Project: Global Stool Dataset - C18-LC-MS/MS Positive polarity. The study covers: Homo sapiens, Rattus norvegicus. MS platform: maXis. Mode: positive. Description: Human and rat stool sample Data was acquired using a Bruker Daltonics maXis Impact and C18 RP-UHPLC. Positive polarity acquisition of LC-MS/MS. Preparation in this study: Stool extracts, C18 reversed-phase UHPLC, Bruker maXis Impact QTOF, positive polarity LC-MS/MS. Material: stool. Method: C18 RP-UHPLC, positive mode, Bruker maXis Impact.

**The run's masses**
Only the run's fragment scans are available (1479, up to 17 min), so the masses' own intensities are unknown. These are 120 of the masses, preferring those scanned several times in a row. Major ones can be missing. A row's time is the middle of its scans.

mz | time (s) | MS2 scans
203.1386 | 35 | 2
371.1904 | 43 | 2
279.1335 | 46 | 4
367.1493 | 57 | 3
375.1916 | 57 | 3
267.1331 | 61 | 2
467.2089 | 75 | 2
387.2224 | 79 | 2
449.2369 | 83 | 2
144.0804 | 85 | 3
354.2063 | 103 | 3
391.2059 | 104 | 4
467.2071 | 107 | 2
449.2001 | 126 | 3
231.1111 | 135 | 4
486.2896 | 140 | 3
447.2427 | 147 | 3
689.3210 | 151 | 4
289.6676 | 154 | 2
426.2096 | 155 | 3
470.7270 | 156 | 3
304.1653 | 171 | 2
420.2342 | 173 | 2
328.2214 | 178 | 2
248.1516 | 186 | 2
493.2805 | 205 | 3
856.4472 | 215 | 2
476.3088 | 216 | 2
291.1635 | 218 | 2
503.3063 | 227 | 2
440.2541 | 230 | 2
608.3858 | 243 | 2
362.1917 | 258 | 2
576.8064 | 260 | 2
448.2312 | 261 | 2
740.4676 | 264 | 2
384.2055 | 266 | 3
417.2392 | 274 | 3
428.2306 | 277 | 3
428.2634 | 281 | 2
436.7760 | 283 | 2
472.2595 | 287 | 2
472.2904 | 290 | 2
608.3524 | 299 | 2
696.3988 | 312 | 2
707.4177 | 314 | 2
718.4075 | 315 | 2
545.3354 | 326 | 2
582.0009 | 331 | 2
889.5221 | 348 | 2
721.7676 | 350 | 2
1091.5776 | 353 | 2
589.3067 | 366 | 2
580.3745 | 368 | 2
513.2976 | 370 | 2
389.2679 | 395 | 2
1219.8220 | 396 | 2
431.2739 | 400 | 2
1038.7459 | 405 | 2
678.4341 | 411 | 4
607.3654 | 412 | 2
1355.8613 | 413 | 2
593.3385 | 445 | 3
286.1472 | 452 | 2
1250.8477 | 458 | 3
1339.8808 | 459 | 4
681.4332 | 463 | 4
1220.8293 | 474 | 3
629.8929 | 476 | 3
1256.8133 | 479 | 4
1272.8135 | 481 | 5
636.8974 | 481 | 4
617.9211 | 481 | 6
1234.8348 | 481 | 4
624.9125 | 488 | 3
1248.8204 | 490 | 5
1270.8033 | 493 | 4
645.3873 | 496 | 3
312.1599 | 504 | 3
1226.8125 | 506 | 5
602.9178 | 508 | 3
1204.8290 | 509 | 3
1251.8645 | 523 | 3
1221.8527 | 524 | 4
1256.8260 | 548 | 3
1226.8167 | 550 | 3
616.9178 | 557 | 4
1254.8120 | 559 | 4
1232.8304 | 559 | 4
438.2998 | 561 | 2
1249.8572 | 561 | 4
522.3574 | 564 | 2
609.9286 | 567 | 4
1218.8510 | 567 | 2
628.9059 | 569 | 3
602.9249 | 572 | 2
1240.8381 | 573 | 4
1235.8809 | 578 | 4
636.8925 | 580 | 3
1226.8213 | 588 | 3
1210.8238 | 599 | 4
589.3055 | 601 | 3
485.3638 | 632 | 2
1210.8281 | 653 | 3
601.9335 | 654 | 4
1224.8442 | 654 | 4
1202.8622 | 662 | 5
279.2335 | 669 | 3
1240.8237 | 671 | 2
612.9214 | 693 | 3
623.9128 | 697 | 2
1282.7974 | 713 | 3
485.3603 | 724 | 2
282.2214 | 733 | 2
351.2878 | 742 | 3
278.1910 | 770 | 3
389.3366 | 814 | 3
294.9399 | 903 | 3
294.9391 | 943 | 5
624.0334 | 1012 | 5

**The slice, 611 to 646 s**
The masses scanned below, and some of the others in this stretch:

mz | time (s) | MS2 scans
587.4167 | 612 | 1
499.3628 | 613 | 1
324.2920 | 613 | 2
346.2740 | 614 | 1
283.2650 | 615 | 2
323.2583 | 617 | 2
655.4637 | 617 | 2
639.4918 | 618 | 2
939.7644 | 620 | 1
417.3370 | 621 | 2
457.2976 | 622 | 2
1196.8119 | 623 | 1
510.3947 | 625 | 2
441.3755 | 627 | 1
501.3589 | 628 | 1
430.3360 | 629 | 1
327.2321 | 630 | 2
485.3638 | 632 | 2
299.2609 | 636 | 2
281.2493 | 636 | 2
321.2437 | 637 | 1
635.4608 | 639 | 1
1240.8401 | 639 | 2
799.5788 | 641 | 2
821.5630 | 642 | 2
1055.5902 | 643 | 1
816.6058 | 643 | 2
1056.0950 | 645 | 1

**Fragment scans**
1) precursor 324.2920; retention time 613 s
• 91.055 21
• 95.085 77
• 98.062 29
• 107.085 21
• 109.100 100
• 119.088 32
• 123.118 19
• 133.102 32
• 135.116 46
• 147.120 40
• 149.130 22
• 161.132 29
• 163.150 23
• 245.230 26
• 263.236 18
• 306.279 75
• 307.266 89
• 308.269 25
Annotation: Tentatively the lipid NAE 18:2 (C20H37NO2, [M+H]+).
Annotated peaks:
91.055: C7H7+
95.085: C7H11+
98.062: C5H8NO+
107.085: C8H11+
109.100: C8H13+
123.118: C9H15+
133.102: C10H13+
135.116: C10H15+
161.132: C12H17+
163.150: C12H19+
263.236: C18H31O+ (C2H7NO lost)
306.279: C20H36NO+ (H2O lost)
307.266: C20H35O2+ (NH3 lost)

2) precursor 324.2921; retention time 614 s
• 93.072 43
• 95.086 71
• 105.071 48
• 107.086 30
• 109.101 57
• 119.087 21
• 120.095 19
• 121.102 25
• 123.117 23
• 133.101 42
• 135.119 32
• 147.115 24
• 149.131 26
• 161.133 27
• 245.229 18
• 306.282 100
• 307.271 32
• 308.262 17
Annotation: Tentatively the lipid NAE 18:2 (C20H37NO2, [M+H]+).
Annotated peaks:
93.072: C7H9+
95.086: C7H11+
105.071: C8H9+
107.086: C8H11+
109.101: C8H13+
119.087: C9H11+
121.102: C9H13+
123.117: C9H15+
133.101: C10H13+
135.119: C10H15+
147.115: C11H15+
149.131: C11H17+
161.133: C12H17+
245.229: C18H29+
306.282: C20H36NO+ (H2O lost)

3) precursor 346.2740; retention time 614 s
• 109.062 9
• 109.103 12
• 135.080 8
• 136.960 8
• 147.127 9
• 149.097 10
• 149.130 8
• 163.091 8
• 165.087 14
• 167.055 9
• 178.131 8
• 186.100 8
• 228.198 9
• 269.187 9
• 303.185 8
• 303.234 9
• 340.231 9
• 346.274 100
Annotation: Appears at about the same time as scan 1, and together they fit one molecule, C20H37NO2, as [M+H]+ there and [M+Na]+ here. Without that clue: Ion formula probably C22H36NO2+. This scan alone may not settle the call.

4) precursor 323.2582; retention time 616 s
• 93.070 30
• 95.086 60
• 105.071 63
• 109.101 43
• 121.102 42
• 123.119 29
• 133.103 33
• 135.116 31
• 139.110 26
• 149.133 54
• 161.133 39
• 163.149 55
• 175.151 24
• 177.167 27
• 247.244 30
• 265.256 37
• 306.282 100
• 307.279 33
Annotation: Composition C20H35O3+; not identified further. This scan alone may not settle the call.
Annotated peaks:
93.070: C7H9+
95.086: C7H11+
105.071: C8H9+
109.101: C8H13+
121.102: C9H13+
133.103: C10H13+
135.116: C10H15+
139.110: C9H15O+
149.133: C11H17+
161.133: C12H17+
163.149: C12H19+
247.244: C18H31+ (C2H4O3 lost)
265.256: C18H33O+ (C2H2O2 lost)

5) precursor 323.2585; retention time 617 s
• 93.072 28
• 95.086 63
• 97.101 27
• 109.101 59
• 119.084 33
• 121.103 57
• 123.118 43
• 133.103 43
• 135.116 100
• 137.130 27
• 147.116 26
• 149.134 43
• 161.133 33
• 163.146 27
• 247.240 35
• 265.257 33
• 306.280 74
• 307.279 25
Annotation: Composition C20H35O3+; not identified further.
Annotated peaks:
95.086: C7H11+
97.101: C7H13+
109.101: C8H13+
119.084: C9H11+
121.103: C9H13+
123.118: C9H15+
133.103: C10H13+
135.116: C10H15+
147.116: C11H15+
149.134: C11H17+
161.133: C12H17+
247.240: C18H31+ (C2H4O3 lost)

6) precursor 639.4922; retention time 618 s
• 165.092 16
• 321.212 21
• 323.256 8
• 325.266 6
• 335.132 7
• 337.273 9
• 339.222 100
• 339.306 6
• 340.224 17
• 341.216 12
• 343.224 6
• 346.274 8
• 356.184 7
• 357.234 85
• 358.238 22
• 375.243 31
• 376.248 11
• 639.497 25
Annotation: Ion formula probably C36H67N2O7+. The call may need more than this one scan.
Chance of each structure for C36H66N2O7 [M+H]+:
CC(C)CCCCCCCC=CCCC(=O)OC(CCCCCCCCCCC(C)C)CC(=O)NCC(=O)NC(CO)C(=O)O, p=16%
CCCCCC=CCCCCCCCC(=O)OC(CCCCCCCC)CCCCCCC(=O)NCC(=O)NC(CO)C(=O)O, p=6%
other, p=78%
Annotated peaks:
165.092: C10H13O2+
325.266: C22H33N2+
339.306: C25H39+
346.274: C22H36NO2+
357.234: C18H33N2O5+
639.497: C36H67N2O7+ precursor

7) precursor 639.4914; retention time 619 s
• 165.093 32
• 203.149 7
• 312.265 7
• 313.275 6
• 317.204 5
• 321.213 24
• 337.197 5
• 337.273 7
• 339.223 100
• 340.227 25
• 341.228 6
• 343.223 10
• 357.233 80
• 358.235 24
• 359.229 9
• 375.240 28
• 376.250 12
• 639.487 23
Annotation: Ion formula probably C36H67N2O7+. The call may need more than this one scan.
Chance of each structure for C36H66N2O7 [M+H]+:
CC(C)CCCCCCCC=CCCC(=O)OC(CCCCCCCCCCC(C)C)CC(=O)NCC(=O)NC(CO)C(=O)O, p=16%
CCCCCC=CCCCCCCCC(=O)OC(CCCCCCCC)CCCCCCC(=O)NCC(=O)NC(CO)C(=O)O, p=6%
other, p=78%
Annotated peaks:
165.093: C10H13O2+
313.275: C19H37O3+
375.240: C19H35O7+
639.487: C36H67N2O7+ precursor

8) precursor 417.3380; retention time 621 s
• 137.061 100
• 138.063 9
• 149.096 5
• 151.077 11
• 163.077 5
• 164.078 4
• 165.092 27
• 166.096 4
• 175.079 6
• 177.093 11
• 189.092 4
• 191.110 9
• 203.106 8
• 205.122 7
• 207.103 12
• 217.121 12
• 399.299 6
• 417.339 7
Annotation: Ion formula probably C27H45O3+.
Annotated peaks:
137.061: C8H9O2+
149.096: C10H13O+
151.077: C9H11O2+
165.092: C10H13O2+
203.106: C13H15O2+
205.122: C13H17O2+
207.103: C12H15O3+
217.121: C14H17O2+
417.339: C27H45O3+ precursor

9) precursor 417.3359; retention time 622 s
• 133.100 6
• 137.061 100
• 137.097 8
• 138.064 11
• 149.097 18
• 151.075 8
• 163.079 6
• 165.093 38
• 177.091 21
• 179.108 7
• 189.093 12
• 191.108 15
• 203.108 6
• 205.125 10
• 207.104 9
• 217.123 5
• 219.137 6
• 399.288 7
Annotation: Ion formula probably C27H45O3+.
Annotated peaks:
133.100: C10H13+
137.061: C8H9O2+
137.097: C9H13O+
149.097: C10H13O+
151.075: C9H11O2+
165.093: C10H13O2+
177.091: C11H13O2+
179.108: C11H15O2+
189.093: C12H13O2+
191.108: C12H15O2+
203.108: C13H15O2+
217.123: C14H17O2+
219.137: C14H19O2+

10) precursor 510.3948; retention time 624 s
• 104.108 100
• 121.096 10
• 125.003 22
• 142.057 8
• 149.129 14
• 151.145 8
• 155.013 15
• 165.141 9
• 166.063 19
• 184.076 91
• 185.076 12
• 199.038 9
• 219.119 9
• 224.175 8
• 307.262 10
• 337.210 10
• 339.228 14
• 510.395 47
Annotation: Probably LPC O-18:0, C26H56NO6P, as [M+H]+.
Annotated peaks:
104.108: C5H14NO+
166.063: C5H13NO3P+
339.228: C16H36O5P+
510.395: C26H57NO6P+ precursor

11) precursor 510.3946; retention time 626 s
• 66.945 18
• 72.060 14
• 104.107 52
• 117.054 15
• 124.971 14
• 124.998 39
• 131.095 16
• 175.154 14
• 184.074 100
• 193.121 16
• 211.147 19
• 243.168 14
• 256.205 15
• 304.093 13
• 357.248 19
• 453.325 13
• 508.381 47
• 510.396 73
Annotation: Ion formula probably C26H57NO6P+. Some main peaks are unassigned, so the spectrum may be mixed.

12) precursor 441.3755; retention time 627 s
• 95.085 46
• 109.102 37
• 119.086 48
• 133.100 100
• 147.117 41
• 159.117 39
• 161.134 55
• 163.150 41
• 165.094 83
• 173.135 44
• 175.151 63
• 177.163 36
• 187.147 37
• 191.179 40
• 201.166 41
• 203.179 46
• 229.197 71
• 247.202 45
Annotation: Ion formula probably C30H49O2+.
Annotated peaks:
95.085: C7H11+
109.102: C8H13+
119.086: C9H11+
133.100: C10H13+
147.117: C11H15+
159.117: C12H15+
161.134: C12H17+
163.150: C12H19+
177.163: C13H21+
187.147: C14H19+
191.179: C14H23+
203.179: C15H23+
229.197: C17H25+

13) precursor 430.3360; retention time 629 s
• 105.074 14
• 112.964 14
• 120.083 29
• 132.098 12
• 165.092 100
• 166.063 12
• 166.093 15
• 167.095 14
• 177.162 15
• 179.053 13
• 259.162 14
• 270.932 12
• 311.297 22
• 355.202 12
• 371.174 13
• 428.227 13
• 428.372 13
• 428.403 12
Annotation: Ion formula probably C27H44NO3+. This scan alone may not settle the call. Some main peaks are unassigned, so the spectrum may be mixed.

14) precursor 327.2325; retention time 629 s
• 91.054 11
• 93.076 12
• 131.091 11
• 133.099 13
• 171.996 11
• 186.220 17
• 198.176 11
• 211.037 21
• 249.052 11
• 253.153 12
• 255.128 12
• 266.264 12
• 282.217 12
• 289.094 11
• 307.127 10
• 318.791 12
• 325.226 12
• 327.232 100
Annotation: Ion formula probably C20H32NaO2+. This scan alone may not settle the call.

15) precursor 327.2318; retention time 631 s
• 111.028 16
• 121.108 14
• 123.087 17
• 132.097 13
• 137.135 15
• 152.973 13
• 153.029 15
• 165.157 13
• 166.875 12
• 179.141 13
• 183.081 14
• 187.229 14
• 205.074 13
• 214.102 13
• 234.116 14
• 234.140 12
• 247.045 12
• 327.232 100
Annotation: Ion formula probably C20H32NaO2+. This scan alone may not settle the call. Some main peaks are unassigned, so the spectrum may be mixed.

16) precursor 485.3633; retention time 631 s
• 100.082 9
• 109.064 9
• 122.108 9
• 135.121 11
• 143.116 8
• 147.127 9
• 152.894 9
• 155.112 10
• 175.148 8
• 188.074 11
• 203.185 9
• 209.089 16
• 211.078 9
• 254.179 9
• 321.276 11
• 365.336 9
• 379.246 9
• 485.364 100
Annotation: Ion formula probably C31H49O4+. This scan alone may not settle the call.

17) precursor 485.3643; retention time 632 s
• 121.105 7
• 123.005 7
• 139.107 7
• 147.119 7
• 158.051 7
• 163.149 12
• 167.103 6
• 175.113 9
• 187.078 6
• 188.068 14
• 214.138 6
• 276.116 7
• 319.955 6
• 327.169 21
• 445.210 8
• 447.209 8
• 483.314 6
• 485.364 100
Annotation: Ion formula probably C31H49O4+. This scan alone may not settle the call.

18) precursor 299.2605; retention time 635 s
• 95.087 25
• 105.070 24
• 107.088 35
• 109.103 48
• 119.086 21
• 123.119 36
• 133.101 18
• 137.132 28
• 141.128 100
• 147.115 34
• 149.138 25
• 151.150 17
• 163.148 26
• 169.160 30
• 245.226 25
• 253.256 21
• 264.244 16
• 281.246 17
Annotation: Ion formula probably C18H35O3+. This scan alone may not settle the call.
Chance of each structure for C18H34O3 [M+H]+:
10-Oxooctadecanoic acid, CCCCCCCCC(=O)CCCCCCCCC(=O)O, p=38%
other, p=62%
Annotated peaks:
95.087: C7H11+
105.070: C8H9+
109.103: C8H13+
119.086: C9H11+
133.101: C10H13+
137.132: C10H17+
141.128: C9H17O+
147.115: C11H15+
163.148: C12H19+
169.160: C11H21O+
245.226: C18H29+ (3 H2O lost)
253.256: C17H33O+ (CH2O2 lost)
281.246: C18H33O2+ (H2O lost)

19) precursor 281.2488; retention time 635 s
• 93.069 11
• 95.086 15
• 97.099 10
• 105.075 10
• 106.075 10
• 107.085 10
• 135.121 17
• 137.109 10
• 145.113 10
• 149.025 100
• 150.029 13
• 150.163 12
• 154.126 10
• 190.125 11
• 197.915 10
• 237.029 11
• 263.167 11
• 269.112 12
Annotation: Ion formula probably C18H33O2+. This scan alone may not settle the call. Some main peaks are unassigned, so the spectrum may be mixed.

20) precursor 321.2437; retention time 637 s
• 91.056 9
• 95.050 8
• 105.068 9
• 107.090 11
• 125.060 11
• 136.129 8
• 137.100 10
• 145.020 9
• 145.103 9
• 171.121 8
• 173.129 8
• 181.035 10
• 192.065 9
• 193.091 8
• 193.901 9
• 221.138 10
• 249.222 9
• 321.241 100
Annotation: Ion formula probably C20H33O3+.

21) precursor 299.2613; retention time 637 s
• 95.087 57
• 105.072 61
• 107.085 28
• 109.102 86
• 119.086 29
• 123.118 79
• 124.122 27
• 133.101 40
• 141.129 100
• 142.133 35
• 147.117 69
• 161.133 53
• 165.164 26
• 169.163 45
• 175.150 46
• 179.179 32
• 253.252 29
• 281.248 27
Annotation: Ion formula probably C18H35O3+. This scan alone may not settle the call.
Chance of each structure for C18H34O3 [M+H]+:
10-Oxooctadecanoic acid, CCCCCCCCC(=O)CCCCCCCCC(=O)O, p=38%
other, p=62%
Annotated peaks:
95.087: C7H11+
105.072: C8H9+
107.085: C8H11+
109.102: C8H13+
119.086: C9H11+
123.118: C9H15+
133.101: C10H13+
147.117: C11H15+
161.133: C12H17+
165.164: C12H21+
179.179: C13H23+
253.252: C17H33O+ (CH2O2 lost)
281.248: C18H33O2+ (H2O lost)

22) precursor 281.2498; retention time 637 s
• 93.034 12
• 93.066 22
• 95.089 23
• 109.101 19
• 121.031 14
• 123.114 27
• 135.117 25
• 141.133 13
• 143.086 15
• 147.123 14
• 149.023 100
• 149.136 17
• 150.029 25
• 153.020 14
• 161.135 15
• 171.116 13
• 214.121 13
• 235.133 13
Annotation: Ion formula probably C18H33O2+. This scan alone may not settle the call. Some main peaks are unassigned, so the spectrum may be mixed.

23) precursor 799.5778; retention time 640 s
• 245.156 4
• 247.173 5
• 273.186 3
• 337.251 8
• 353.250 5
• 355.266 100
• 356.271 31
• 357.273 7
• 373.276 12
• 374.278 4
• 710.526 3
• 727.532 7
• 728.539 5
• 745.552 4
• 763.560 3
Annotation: Tentatively CC(CCC(=O)OC1CCC2(C)C(C1)CC(O)C1C2CC(O)C2(C)C(C(C)CCC(=O)O)CCC12)C1CCC2C3C(O)CC4CC(O)CCC4(C)C3CC(O)C12C or a related isomer (C48H78O9, [M+H]+).
Chance of each structure for C48H78O9 [M+H]+:
CC(CCC(=O)OC1CCC2(C)C(C1)CC(O)C1C2CC(O)C2(C)C(C(C)CCC(=O)O)CCC12)C1CCC2C3C(O)CC4CC(O)CCC4(C)C3CC(O)C12C, p=21%
CC(CCC(=O)OC(=O)CCC(C)C1CCC2C3C(O)CC4CC(O)CCC4(C)C3CC(O)C12C)C1CCC2C3C(O)CC4CC(O)CCC4(C)C3CC(O)C12C, p=21%
other, p=58%
Annotated peaks:
245.156: C16H21O2+
337.251: C24H33O+
355.266: C24H35O2+
373.276: C24H37O3+
727.532: C48H71O5+

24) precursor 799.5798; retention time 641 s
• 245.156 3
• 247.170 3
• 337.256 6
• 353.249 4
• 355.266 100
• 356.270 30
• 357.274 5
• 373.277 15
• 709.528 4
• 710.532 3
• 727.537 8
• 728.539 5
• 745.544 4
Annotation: Tentatively CC(CCC(=O)OC1CCC2(C)C(C1)CC(O)C1C2CC(O)C2(C)C(C(C)CCC(=O)O)CCC12)C1CCC2C3C(O)CC4CC(O)CCC4(C)C3CC(O)C12C or a related isomer (C48H78O9, [M+H]+).
Chance of each structure for C48H78O9 [M+H]+:
CC(CCC(=O)OC1CCC2(C)C(C1)CC(O)C1C2CC(O)C2(C)C(C(C)CCC(=O)O)CCC12)C1CCC2C3C(O)CC4CC(O)CCC4(C)C3CC(O)C12C, p=22%
CC(CCC(=O)OC(=O)CCC(C)C1CCC2C3C(O)CC4CC(O)CCC4(C)C3CC(O)C12C)C1CCC2C3C(O)CC4CC(O)CCC4(C)C3CC(O)C12C, p=22%
other, p=56%
Annotated peaks:
355.266: C24H35O2+
373.277: C24H37O3+
709.528: C41H73O9+ (C7H6 lost)
727.537: C48H71O5+

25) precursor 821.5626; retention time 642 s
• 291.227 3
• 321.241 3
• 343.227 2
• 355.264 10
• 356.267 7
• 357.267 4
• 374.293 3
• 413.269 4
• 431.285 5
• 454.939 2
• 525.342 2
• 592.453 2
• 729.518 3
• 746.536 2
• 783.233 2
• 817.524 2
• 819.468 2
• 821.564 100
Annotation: Appears at about the same time as scan 23, and the two masses fit one molecule, C48H78O9, as [M+H]+ there and [M+Na]+ here. The ion is then C48H78NaO9+.

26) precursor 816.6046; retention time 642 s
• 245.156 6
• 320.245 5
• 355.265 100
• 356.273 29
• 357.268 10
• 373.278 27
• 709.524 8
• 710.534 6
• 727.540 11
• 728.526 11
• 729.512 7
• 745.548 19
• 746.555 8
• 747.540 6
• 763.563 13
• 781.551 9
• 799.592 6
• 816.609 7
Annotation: Elutes with scan 23, and the two masses fit one molecule, C48H78O9, as [M+H]+ there and [M+NH4]+ here. So this ion is probably C48H82NO9+.
Annotated peaks:
245.156: C16H21O2+
320.245: C16H34NO5+
355.265: C24H35O2+
709.524: C41H73O9+
710.534: C44H72NO6+
728.526: C47H70NO5+
746.555: C44H76NO8+ (C4H6O lost)
747.540: C44H75O9+ (C4H7N lost)
763.563: C45H79O9+ (C3H3N lost)

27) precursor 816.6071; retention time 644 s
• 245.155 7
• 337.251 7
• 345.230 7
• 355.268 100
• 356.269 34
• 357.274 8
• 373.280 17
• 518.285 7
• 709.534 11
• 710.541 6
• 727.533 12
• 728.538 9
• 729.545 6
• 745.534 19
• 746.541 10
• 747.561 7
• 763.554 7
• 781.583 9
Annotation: Comes out with scan 23, and together they fit one molecule, C48H78O9, as [M+H]+ there and [M+NH4]+ here. That would make the ion C48H82NO9+.
Annotated peaks:
245.155: C16H21O2+
337.251: C24H33O+
709.534: C45H73O6+
710.541: C44H72NO6+
727.533: C48H71O5+
745.534: C48H73O6+
746.541: C47H72NO6+
763.554: C48H75O7+ (2 H2O + NH3 lost)

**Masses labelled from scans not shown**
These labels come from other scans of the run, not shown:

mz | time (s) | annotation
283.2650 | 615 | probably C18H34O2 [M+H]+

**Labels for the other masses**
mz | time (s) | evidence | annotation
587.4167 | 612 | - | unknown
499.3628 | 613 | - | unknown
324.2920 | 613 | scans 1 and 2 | tentatively NAE 18:2, C20H37NO2 [M+H]+
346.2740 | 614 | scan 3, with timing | tentatively C22H36NO2+, though it may just be [M+Na]+ of the molecule that gives 324.2920 (tentatively NAE 18:2)
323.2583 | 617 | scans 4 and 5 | probably C20H35O3+
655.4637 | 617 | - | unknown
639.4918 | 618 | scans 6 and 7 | tentatively C36H67N2O7+
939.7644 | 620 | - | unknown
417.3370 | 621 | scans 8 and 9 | tentatively C27H45O3+
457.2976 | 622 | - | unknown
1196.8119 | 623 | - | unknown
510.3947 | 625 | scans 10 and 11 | likely LPC O-18:0, C26H56NO6P [M+H]+
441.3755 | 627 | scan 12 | tentatively C30H49O2+
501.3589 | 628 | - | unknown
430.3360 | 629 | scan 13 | tentatively C27H44NO3+ (the spectrum may be mixed)
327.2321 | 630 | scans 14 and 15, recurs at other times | tentatively C20H32NaO2+ (perhaps background, or a peak's tail)
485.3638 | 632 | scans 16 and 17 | tentatively C31H49O4+
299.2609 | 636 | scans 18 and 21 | tentatively C18H35O3+
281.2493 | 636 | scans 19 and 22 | tentatively C18H33O2+ (the spectrum may be mixed)
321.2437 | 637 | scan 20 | tentatively C20H33O3+
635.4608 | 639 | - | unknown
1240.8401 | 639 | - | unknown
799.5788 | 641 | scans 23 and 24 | tentatively CC(CCC(=O)OC1CCC2(C)C(C1)CC(O)C1C2CC(O)C2(C)C(C(C)CCC(=O)O)CCC12)C1CCC2C3C(O)CC4CC(O)CCC4(C)C3CC(O)C12C or an isomer, C48H78O9 [M+H]+
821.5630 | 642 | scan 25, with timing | probably [M+Na]+ of the molecule that gives 799.5788 (C48H78O9)
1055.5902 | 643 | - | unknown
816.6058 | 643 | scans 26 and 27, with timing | probably [M+NH4]+ of the molecule that gives 799.5788 (C48H78O9)
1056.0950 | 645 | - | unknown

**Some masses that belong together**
- At 641 s, 3 masses probably come from one molecule, tentatively CC(CCC(=O)OC1CCC2(C)C(C1)CC(O)C1C2CC(O)C2(C)C(C(C)CCC(=O)O)CCC12)C1CCC2C3C(O)CC4CC(O)CCC4(C)C3CC(O)C12C or an isomer (C48H78O9): 799.5788 [M+H]+, 821.5630 [M+Na]+ and 816.6058 [M+NH4]+.